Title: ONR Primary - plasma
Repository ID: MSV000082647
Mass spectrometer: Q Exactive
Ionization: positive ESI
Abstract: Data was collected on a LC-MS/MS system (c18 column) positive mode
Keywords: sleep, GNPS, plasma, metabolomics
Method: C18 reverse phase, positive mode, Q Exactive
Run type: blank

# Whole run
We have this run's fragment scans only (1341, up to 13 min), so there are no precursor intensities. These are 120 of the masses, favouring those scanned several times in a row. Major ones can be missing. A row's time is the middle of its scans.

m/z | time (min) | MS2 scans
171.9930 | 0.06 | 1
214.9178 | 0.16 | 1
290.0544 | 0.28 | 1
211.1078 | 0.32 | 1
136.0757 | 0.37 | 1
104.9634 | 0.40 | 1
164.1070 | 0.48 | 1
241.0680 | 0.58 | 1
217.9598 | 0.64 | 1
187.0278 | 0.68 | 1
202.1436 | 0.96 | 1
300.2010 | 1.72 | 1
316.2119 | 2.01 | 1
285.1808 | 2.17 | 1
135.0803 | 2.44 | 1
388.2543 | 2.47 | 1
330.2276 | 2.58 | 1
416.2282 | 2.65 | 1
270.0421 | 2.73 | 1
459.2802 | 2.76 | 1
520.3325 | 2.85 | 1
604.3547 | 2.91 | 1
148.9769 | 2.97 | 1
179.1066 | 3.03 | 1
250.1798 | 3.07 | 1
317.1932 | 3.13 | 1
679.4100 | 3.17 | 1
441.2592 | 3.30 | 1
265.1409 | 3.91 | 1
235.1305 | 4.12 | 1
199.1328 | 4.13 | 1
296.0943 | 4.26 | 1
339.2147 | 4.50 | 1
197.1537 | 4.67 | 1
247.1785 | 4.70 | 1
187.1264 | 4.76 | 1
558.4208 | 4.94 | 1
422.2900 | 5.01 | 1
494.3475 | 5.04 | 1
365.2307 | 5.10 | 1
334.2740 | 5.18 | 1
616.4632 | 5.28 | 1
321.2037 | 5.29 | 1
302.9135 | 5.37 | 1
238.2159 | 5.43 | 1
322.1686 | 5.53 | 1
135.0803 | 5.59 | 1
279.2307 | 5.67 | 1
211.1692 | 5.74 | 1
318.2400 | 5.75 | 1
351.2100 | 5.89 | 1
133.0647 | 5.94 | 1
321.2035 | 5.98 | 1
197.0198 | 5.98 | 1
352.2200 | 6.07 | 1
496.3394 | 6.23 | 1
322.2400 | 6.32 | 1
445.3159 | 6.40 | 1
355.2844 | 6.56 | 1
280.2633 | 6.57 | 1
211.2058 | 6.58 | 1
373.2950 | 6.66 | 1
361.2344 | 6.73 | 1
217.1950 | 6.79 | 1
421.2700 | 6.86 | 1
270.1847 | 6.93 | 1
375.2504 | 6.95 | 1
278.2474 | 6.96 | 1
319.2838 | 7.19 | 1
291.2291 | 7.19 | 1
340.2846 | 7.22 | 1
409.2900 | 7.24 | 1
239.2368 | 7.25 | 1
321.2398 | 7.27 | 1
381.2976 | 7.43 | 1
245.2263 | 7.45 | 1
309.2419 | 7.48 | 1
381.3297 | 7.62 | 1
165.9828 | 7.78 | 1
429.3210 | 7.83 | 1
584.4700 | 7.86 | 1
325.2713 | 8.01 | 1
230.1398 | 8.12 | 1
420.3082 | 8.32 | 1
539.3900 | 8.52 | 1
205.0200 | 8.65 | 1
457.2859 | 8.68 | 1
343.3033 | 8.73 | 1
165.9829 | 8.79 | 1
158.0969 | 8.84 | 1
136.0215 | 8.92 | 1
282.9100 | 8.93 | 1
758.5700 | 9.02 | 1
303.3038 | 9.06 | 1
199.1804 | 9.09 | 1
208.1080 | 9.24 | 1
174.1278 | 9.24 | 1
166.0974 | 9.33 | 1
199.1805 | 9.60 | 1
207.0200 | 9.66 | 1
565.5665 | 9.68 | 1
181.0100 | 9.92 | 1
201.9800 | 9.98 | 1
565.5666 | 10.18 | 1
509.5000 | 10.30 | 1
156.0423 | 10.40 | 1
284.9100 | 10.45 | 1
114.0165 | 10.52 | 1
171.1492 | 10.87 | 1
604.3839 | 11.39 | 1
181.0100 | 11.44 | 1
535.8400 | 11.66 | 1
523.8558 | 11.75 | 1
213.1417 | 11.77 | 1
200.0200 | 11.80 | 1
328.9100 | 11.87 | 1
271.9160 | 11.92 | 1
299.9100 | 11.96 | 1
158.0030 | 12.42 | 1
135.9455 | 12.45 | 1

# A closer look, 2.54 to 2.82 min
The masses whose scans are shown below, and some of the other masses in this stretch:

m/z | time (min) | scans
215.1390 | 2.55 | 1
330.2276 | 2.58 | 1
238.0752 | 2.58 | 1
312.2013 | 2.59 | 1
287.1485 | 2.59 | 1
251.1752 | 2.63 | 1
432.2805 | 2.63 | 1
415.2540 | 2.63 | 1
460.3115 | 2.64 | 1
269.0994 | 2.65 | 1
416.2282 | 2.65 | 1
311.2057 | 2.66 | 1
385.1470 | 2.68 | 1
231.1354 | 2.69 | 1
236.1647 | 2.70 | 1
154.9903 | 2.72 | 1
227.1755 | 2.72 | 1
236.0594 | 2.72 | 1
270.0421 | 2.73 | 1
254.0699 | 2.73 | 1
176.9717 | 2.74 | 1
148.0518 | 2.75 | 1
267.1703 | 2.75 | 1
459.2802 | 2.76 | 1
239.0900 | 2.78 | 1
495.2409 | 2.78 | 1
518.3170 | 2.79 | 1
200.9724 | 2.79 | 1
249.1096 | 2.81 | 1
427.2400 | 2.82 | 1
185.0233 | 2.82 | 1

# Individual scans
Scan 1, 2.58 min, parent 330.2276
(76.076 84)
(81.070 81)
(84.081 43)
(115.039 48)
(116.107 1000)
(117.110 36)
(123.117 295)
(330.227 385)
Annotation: Ion C17H32NO5+, likely [M+H]+ of C17H31NO5; structure open.
Chance of each structure for C17H31NO5 [M+H]+: COCCN1C(C)(C)CC(OC(=O)CCCC(=O)O)CC1(C)C (in silico), p=9%; COCCN1C(C)(C)CC(OC(=O)CCC(=O)OC)CC1(C)C (in silico), p=6%; not listed, p=85%
Annotated peaks: 76.076 C3H10NO+; 81.070 C6H9+; 84.081 C5H10N+; 115.039 C5H7O3+; 116.107 C6H14NO+; 123.117 C9H15+; 330.227 C17H32NO5+ (precursor)

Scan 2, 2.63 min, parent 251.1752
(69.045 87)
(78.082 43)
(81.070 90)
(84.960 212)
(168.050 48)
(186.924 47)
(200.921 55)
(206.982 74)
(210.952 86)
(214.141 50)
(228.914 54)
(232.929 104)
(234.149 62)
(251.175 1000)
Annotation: Best ion formula, uncertain: C14H23N2O2+.

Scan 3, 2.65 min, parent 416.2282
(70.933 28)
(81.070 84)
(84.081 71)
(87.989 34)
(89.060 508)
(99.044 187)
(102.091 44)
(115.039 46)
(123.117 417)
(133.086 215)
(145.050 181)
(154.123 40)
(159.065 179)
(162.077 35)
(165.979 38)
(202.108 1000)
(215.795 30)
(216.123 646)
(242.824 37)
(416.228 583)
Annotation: Ion C20H34NO8+, likely [M+H]+ of C20H33NO8; structure open.
Annotated peaks: 81.070 C6H9+; 84.081 C5H10N+; 89.060 C4H9O2+; 99.044 C5H7O2+; 102.091 C5H12NO+; 115.039 C5H7O3+; 123.117 C9H15+; 133.086 C6H13O3+; 145.050 C6H9O4+; 154.123 C9H16NO+; 159.065 C7H11O4+; 202.108 C9H16NO4+; 216.123 C10H18NO4+; 416.228 C20H34NO8+ (precursor)

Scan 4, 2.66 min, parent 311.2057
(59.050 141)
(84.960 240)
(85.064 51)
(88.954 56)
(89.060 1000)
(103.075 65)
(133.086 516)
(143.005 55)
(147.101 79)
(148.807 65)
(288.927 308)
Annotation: Ion C14H31O7+, likely [M+H]+ of C14H30O7; structure open.
Chance of each structure for C14H30O7 [M+H]+: CC(O)COC(C)COCCOCCOCCOCCO (in silico), p=8%; CC(CO)OCC(C)OCCOCCOCCOCCO (in silico), p=7%; CC(O)COCCOCCOCCOCCOCC(C)O (in silico), p=3%; not listed, p=82%
Annotated peaks: 59.050 C3H7O+; 85.064 C5H9O+; 89.060 C4H9O2+; 103.075 C5H11O2+; 133.086 C6H13O3+; 147.101 C7H15O3+

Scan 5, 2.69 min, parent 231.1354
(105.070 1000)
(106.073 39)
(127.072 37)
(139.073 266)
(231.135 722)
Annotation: Tentatively 2-N-[(2-methylphenyl)methyl]-1,3,5-triazine-2,4,6-triamine, Cc1ccccc1CNc1nc(N)nc(N)n1 (C11H14N6, [M+H]+).
Chance of each structure for C11H14N6 [M+H]+: 2-N-[(2-methylphenyl)methyl]-1,3,5-triazine-2,4,6-triamine, Cc1ccccc1CNc1nc(N)nc(N)n1, p=51%; 2-N-[(4-methylphenyl)methyl]-1,3,5-triazine-2,4,6-triamine, Cc1ccc(CNc2nc(N)nc(N)n2)cc1, p=4%; not listed, p=45%

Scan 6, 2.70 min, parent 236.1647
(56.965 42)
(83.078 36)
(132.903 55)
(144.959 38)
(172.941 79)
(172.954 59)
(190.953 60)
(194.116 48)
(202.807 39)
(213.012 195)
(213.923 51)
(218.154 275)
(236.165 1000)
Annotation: Best ion formula, uncertain: C14H22NO2+.

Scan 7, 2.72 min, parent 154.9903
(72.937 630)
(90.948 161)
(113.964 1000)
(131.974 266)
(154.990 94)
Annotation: Reads as inorganic or metal-containing ion.

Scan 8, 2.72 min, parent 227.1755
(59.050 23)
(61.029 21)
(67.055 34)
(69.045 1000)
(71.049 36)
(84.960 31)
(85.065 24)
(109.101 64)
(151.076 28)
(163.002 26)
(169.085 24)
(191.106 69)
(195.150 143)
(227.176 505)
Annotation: Ion C12H23N2O2+, likely [M+H]+ of C12H22N2O2; structure open.
Annotated peaks: 69.045 C3H5N2+; 109.101 C8H13+; 195.150 C11H19N2O+; 227.176 C12H23N2O2+ (precursor)

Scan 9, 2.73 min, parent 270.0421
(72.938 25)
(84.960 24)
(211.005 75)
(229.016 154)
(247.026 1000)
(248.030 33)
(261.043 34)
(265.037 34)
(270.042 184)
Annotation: Reads as metal adduct ion.

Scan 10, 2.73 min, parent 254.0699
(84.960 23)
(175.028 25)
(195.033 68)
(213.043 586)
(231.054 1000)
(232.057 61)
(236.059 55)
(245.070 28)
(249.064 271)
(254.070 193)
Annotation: Reads as metal adduct ion.

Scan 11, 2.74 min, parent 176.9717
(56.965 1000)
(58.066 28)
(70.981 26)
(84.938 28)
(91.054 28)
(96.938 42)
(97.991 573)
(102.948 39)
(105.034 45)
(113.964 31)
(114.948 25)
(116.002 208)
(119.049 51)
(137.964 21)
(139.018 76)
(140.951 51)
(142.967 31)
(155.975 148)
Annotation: Reads as inorganic or metal-containing ion.

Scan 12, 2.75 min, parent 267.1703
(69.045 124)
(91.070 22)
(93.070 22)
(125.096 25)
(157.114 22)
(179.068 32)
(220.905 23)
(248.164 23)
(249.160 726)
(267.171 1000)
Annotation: Best ion formula, uncertain: C14H23N2O3+.
Annotated peaks: 69.045 C3H5N2+; 249.160 C14H21N2O2+; 267.171 C14H23N2O3+ (precursor)

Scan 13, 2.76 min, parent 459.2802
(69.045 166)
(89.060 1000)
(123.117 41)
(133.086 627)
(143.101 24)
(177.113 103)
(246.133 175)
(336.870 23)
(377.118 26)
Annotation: Likely decaethylene glycol, OCCOCCOCCOCCOCCOCCOCCOCCOCCOCCO (C20H42O11, [M+H]+).
Chance of each structure for C20H42O11 [M+H]+: decaethylene glycol, OCCOCCOCCOCCOCCOCCOCCOCCOCCOCCO, p=88%; not listed, p=12%
Annotated peaks: 89.060 C4H9O2+ from *CCOCCO; 123.117 C9H15+; 133.086 C6H13O3+ from *CCOCCOCCO; 177.113 C8H17O4+ from *CCOCCOCCOCCO

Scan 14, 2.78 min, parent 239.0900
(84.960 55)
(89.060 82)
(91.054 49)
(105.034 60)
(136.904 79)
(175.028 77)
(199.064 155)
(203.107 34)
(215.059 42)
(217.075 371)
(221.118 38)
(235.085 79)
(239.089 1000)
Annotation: Best ion formula, uncertain: C10H16NaO5+. Another ion of the same compound would help confirm this.

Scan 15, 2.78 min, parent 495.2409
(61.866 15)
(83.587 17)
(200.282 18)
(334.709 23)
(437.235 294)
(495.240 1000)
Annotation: Best ion formula, uncertain: C20H40NaO12+. A better scan would help confirm this.
Annotated peaks: 437.235 C18H38NaO10+; 495.240 C20H40NaO12+ (precursor)

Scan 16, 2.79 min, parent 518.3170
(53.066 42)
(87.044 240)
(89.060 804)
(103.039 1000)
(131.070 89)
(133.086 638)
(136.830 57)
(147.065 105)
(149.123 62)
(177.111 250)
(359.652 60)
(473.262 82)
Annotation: Ion C22H48NO12+, likely [M+NH4]+ of C22H44O12; structure open.
Chance of each structure for C22H44O12 [M+NH4]+: CCOC(=O)COCCOCCOCCOCCOCCOCCOCCOCCOCCO (in silico), p=20%; COC(=O)CCOCCOCCOCCOCCOCCOCCOCCOCCOCCO, p=3%; not listed, p=77%
Annotated peaks: 87.044 C4H7O2+; 89.060 C4H9O2+; 103.039 C4H7O3+; 131.070 C6H11O3+; 133.086 C6H13O3+; 147.065 C6H11O4+; 177.111 C8H17O4+; 473.262 C20H41O12+

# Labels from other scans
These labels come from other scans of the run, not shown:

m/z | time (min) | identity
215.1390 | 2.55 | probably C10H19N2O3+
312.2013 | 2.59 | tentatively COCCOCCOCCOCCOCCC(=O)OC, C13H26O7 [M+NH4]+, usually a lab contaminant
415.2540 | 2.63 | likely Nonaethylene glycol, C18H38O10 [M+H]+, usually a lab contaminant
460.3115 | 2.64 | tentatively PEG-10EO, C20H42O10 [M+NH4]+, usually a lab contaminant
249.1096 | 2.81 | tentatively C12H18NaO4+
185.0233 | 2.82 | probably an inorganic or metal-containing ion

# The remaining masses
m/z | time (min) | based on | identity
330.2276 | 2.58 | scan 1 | probably C17H31NO5 [M+H]+
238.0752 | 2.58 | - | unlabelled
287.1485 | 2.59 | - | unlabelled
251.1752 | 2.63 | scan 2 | tentatively C14H23N2O2+
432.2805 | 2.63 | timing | probably [M+NH4]+ of the molecule that gives 415.2540 (likely Nonaethylene glycol), usually a lab contaminant
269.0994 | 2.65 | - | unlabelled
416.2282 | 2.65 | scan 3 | probably C20H33NO8 [M+H]+
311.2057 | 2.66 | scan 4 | probably C14H30O7 [M+H]+
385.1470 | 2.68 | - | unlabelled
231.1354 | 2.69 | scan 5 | tentatively 2-N-[(2-methylphenyl)methyl]-1,3,5-triazine-2,4,6-triamine, C11H14N6 [M+H]+
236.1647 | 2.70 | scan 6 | tentatively C14H22NO2+
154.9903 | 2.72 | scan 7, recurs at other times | probably an inorganic or metal-containing ion (perhaps background, or a peak's tail)
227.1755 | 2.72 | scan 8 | probably C12H22N2O2 [M+H]+
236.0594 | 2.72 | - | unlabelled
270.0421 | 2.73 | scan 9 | probably a metal adduct ion
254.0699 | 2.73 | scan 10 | probably a metal adduct ion
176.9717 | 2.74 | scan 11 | probably an inorganic or metal-containing ion
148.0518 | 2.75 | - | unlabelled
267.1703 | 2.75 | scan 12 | tentatively C14H23N2O3+
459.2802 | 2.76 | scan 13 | likely decaethylene glycol, C20H42O11 [M+H]+, usually a lab contaminant
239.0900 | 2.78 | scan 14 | tentatively C10H16NaO5+
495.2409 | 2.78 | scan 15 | tentatively C20H40NaO12+
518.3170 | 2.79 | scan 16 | probably C22H44O12 [M+NH4]+
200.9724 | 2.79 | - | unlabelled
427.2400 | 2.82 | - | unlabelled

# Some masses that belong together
- At 2.63 min, 2 masses probably come from one molecule, likely Nonaethylene glycol (C18H38O10), usually a lab contaminant: 415.2540 [M+H]+ and 432.2805 [M+NH4]+.